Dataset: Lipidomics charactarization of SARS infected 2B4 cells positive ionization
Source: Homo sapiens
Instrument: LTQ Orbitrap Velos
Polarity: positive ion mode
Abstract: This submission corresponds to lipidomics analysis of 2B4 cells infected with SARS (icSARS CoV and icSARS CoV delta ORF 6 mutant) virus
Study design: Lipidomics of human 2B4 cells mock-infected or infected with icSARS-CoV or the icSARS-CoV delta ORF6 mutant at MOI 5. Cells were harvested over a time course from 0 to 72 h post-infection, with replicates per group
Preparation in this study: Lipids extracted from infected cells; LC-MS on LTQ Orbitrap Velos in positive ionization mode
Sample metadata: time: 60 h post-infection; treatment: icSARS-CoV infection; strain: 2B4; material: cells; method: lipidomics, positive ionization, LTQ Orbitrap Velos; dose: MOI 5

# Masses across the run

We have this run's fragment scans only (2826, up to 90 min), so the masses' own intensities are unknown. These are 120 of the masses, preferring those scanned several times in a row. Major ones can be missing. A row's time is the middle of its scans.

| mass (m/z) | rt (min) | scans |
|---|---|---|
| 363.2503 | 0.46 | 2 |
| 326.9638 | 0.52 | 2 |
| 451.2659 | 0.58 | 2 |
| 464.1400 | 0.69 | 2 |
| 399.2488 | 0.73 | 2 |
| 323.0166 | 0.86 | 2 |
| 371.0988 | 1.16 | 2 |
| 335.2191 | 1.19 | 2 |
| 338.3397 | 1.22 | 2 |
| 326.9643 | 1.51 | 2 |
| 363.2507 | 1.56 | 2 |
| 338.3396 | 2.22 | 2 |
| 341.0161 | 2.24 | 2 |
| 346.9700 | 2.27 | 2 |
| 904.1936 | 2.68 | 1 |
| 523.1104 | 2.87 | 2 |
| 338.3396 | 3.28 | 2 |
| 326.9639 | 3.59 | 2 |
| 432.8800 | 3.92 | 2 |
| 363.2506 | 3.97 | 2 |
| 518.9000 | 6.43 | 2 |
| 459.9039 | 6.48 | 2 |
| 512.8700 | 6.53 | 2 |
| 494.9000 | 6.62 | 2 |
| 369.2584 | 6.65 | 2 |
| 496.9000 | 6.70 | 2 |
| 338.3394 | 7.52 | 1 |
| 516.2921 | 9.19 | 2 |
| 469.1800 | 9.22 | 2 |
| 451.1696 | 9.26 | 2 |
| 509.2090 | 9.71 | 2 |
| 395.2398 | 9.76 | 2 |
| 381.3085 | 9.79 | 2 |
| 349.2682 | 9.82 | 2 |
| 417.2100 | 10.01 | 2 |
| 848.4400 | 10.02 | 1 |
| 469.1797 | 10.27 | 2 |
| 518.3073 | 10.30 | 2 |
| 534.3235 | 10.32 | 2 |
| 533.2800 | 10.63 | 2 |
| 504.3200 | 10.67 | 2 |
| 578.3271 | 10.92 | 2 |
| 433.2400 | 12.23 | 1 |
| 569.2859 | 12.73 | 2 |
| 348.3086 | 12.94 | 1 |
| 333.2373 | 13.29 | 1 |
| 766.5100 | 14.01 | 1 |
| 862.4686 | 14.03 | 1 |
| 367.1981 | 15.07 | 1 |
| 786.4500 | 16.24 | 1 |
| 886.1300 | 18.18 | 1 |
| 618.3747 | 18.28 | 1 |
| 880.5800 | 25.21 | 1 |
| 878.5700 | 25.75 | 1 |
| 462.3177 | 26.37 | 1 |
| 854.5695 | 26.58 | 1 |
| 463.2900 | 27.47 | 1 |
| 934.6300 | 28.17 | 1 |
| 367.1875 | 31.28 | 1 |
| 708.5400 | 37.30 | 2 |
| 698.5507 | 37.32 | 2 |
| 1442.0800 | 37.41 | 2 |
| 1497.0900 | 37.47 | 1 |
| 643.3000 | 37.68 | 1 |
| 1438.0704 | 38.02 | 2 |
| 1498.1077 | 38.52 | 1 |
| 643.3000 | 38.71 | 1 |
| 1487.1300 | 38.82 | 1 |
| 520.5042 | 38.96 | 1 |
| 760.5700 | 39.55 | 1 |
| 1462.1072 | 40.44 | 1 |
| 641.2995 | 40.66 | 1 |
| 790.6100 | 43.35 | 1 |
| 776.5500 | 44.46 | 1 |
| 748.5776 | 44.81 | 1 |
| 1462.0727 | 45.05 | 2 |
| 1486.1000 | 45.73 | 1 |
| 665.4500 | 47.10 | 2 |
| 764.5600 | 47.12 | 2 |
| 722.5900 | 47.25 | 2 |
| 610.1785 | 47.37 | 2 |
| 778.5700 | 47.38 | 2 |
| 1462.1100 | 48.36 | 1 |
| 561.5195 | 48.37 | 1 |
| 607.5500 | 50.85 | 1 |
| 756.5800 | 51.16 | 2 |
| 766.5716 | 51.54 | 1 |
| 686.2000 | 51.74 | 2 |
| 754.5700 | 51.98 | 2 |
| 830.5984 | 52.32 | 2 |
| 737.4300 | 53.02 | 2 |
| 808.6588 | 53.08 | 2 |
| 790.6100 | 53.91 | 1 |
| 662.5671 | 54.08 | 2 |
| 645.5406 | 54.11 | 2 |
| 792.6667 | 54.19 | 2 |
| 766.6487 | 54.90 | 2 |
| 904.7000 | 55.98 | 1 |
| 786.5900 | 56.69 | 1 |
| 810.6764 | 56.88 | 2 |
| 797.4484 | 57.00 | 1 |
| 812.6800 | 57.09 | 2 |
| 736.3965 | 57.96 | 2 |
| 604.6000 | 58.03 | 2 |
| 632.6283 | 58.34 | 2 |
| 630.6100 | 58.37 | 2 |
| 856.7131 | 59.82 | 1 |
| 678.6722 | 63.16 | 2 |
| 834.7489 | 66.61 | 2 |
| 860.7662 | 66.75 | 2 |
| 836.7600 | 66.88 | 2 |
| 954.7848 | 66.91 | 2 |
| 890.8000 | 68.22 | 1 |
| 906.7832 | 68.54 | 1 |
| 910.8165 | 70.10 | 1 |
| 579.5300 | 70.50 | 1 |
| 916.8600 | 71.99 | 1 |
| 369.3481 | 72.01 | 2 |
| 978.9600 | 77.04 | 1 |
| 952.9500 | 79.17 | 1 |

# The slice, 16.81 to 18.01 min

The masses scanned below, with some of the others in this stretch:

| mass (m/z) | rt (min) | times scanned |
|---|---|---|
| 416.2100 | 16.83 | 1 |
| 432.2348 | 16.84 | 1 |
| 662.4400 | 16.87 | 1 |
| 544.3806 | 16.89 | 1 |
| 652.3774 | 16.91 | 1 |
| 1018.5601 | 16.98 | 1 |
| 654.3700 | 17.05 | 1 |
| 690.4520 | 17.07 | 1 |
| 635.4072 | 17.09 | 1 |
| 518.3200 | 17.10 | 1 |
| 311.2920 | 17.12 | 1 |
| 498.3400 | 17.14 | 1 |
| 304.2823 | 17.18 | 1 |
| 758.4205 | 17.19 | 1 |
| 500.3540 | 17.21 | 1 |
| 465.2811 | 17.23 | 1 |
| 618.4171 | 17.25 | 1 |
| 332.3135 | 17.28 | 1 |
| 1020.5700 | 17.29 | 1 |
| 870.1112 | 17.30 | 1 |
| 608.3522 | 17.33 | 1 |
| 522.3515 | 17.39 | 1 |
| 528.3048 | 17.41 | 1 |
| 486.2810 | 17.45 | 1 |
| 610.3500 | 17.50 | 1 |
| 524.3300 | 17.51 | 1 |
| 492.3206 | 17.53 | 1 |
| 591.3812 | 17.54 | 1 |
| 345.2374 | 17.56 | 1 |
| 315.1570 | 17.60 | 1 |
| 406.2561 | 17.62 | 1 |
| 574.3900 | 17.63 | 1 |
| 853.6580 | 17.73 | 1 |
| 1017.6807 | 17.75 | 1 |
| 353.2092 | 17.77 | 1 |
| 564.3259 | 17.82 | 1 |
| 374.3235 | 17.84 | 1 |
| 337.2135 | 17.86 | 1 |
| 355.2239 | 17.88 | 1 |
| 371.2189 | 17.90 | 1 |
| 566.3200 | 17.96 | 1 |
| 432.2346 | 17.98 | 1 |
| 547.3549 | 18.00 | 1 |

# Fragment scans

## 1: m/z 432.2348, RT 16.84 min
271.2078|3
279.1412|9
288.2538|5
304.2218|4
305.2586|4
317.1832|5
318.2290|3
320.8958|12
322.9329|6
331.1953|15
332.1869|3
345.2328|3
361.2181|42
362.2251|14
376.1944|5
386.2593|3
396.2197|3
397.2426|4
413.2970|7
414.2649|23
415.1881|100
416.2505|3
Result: Ion formula probably C24H34NO6+. This scan alone may not settle the call. Some main peaks are unassigned, so the spectrum may be mixed.

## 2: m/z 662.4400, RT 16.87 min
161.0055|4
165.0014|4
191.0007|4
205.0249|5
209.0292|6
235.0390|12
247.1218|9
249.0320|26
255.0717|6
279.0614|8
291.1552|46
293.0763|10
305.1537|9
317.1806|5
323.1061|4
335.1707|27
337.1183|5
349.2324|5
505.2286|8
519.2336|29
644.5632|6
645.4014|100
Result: Composition C34H64NO11+; not identified further. This scan alone may not settle the call. Some main peaks are unassigned, so the spectrum may be mixed.

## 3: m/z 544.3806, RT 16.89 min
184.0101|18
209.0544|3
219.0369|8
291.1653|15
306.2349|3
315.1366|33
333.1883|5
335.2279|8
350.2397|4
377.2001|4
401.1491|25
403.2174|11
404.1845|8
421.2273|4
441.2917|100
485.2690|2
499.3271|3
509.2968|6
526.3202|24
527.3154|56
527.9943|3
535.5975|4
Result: Ion formula probably C29H54NO8+. This scan alone may not settle the call.

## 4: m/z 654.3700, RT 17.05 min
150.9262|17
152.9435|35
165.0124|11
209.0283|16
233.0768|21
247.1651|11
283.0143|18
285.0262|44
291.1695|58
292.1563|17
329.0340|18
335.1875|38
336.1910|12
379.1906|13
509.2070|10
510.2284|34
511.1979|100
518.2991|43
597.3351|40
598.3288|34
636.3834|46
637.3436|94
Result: Losses from the precursor: NH3 to 637.3436. Candidate ion formulas, none certain: C36H52N3O8+, score 0.19.

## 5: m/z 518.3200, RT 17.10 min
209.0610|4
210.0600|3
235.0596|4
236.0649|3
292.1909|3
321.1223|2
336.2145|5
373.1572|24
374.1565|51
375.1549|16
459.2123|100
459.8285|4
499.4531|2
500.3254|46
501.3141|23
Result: Ion formula probably C26H49NO7P+. This scan alone may not settle the call. Some main peaks are unassigned, so the spectrum may be mixed.

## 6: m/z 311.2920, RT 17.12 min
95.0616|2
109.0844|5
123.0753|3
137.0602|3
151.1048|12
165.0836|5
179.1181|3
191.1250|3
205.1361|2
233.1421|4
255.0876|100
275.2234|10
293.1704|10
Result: Composition C20H39O2+; not identified further. This scan alone may not settle the call. Some main peaks are unassigned, so the spectrum may be mixed.

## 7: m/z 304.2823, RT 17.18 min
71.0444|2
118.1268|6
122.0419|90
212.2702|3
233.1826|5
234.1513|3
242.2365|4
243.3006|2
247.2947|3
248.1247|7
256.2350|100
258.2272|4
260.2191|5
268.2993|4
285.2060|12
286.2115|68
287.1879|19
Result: Ion formula probably C17H38NO3+. This scan alone may not settle the call. Some main peaks are unassigned, so the spectrum may be mixed.

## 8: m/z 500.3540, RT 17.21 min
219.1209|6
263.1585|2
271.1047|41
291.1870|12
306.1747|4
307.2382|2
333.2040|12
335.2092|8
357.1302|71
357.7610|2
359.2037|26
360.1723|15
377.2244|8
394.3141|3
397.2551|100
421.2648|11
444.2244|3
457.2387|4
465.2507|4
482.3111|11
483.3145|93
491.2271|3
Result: Ion formula probably C27H50NO7+. This scan alone may not settle the call.

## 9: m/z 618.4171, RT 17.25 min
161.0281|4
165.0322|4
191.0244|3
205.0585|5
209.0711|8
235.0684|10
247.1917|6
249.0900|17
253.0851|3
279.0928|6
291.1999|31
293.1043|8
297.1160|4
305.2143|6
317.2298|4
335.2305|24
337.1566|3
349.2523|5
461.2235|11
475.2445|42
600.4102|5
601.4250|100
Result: Composition C32H60NO10+; not identified further. This scan alone may not settle the call.

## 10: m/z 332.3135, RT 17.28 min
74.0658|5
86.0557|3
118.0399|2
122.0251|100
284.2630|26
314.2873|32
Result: Ion formula probably C19H42NO3+. This scan alone may not settle the call.

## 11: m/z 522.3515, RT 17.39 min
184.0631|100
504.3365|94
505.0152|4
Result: Ion formula probably C26H53NO7P+. This scan alone may not settle the call. Estimated probability 0.70.

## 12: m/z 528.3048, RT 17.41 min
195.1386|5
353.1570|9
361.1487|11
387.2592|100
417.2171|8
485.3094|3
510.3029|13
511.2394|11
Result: Ion formula probably C27H47NO7P+. This scan alone may not settle the call.

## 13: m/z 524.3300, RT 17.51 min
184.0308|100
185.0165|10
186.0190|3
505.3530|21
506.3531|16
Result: Candidate ion formulas, none certain: C25H51NO8P+, score 0.12.

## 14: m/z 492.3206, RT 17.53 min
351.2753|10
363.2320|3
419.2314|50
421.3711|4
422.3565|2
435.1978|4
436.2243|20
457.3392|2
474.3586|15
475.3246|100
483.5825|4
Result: Ion formula probably C28H47NO4P+. This scan alone may not settle the call.

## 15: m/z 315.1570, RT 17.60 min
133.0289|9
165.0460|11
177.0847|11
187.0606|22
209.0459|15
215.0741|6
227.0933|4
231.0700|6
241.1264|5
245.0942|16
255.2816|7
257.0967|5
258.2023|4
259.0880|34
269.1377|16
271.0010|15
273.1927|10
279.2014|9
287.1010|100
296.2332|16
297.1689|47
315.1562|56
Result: Ion formula probably C19H23O4+. This scan alone may not settle the call.

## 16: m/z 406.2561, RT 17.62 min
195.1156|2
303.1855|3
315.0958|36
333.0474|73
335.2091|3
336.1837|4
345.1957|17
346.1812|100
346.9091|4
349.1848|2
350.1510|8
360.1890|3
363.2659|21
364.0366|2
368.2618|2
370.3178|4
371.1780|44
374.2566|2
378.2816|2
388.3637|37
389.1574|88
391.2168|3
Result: Ion formula probably C23H36NO5+. This scan alone may not settle the call. Some main peaks are unassigned, so the spectrum may be mixed.

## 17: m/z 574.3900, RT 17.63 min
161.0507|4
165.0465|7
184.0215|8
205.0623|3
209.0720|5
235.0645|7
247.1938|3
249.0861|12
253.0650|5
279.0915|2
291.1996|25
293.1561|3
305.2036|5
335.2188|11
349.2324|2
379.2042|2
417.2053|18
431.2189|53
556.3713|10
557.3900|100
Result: Ion formula probably C30H56NO9+. This scan alone may not settle the call. Estimated probability 0.89.
Fragment ions:
  184.0215 = C7H6NO5+
  417.2053 = C20H33O9+

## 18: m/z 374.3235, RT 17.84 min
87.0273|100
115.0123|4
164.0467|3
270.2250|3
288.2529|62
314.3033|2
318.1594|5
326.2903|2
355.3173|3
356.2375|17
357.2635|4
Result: Ion formula probably C21H44NO4+. This scan alone may not settle the call. Some main peaks are unassigned, so the spectrum may be mixed.

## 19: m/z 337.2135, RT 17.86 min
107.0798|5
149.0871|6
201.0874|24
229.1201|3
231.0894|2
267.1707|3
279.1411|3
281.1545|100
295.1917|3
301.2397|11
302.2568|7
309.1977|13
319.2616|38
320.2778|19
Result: Losses from the precursor: HCl to 301.2397. Small ions: 107.0798 C3H11N2O2+.

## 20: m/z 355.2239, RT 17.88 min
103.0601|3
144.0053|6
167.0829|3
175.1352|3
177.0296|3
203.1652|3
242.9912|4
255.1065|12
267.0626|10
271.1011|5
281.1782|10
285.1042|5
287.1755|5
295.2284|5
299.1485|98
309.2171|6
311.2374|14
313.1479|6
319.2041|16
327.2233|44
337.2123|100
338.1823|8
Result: Ion formula probably C23H31O3+. Some main peaks are unassigned, so the spectrum may be mixed.

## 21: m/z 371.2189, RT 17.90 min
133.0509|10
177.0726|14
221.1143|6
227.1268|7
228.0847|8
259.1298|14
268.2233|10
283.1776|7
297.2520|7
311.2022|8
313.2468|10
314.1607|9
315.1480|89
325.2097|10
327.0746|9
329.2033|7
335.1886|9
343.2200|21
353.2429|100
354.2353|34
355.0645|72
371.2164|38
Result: Ion formula probably C23H31O4+. This scan alone may not settle the call. Some main peaks are unassigned, so the spectrum may be mixed.

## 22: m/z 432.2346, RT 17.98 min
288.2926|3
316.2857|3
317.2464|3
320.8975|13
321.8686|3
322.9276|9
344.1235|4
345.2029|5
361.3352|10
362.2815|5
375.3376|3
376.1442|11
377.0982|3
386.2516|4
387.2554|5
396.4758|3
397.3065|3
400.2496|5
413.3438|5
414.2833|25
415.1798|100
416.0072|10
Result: Ion formula probably C24H34NO6+. This scan alone may not settle the call. Some main peaks are unassigned, so the spectrum may be mixed.

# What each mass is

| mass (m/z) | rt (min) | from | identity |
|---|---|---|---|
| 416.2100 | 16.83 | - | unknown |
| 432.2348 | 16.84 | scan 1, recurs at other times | tentatively C24H34NO6+ (the spectrum may be mixed) (perhaps background, or a peak's tail) |
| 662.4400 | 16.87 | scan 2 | probably C34H64NO11+ (the spectrum may be mixed) |
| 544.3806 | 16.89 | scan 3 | tentatively C29H54NO8+ |
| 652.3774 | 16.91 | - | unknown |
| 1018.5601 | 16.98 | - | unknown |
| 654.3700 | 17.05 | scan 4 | unknown |
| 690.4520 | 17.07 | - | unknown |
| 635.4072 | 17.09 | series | likely an ethoxylated polymer, in a series 44.026 Da apart in neutral mass |
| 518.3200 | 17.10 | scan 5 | tentatively C26H49NO7P+ (the spectrum may be mixed) |
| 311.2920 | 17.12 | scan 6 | probably C20H39O2+ (the spectrum may be mixed) |
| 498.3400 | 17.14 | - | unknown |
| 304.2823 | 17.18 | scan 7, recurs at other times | tentatively C17H38NO3+ (the spectrum may be mixed) (perhaps background, or a peak's tail) |
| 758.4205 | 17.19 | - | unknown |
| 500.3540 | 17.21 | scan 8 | tentatively C27H50NO7+ |
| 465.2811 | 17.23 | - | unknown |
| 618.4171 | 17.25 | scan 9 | probably C32H60NO10+ |
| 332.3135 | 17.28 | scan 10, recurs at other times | tentatively C19H42NO3+ (perhaps background, or a peak's tail) |
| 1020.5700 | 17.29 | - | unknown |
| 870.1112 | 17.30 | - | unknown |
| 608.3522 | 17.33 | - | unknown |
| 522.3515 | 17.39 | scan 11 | tentatively C26H53NO7P+ |
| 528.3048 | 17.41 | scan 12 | tentatively C27H47NO7P+ |
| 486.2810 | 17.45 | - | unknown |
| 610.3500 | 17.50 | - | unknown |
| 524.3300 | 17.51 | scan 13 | unknown |
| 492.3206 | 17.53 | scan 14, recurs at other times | tentatively C28H47NO4P+ (perhaps background, or a peak's tail) |
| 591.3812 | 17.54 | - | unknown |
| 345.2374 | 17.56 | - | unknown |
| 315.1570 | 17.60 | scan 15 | tentatively C19H23O4+ |
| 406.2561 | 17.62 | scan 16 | tentatively C23H36NO5+ (the spectrum may be mixed) |
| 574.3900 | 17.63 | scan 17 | tentatively C30H56NO9+ |
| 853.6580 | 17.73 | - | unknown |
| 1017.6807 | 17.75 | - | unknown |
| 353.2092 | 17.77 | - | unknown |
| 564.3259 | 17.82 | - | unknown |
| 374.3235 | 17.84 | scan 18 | tentatively C21H44NO4+ (the spectrum may be mixed) |
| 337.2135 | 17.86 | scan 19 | unknown |
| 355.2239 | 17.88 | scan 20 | tentatively C23H31O3+ (the spectrum may be mixed) |
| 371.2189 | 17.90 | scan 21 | tentatively C23H31O4+ (the spectrum may be mixed) |
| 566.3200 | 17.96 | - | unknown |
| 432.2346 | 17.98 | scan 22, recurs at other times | tentatively C24H34NO6+ (the spectrum may be mixed) (perhaps background, or a peak's tail) |
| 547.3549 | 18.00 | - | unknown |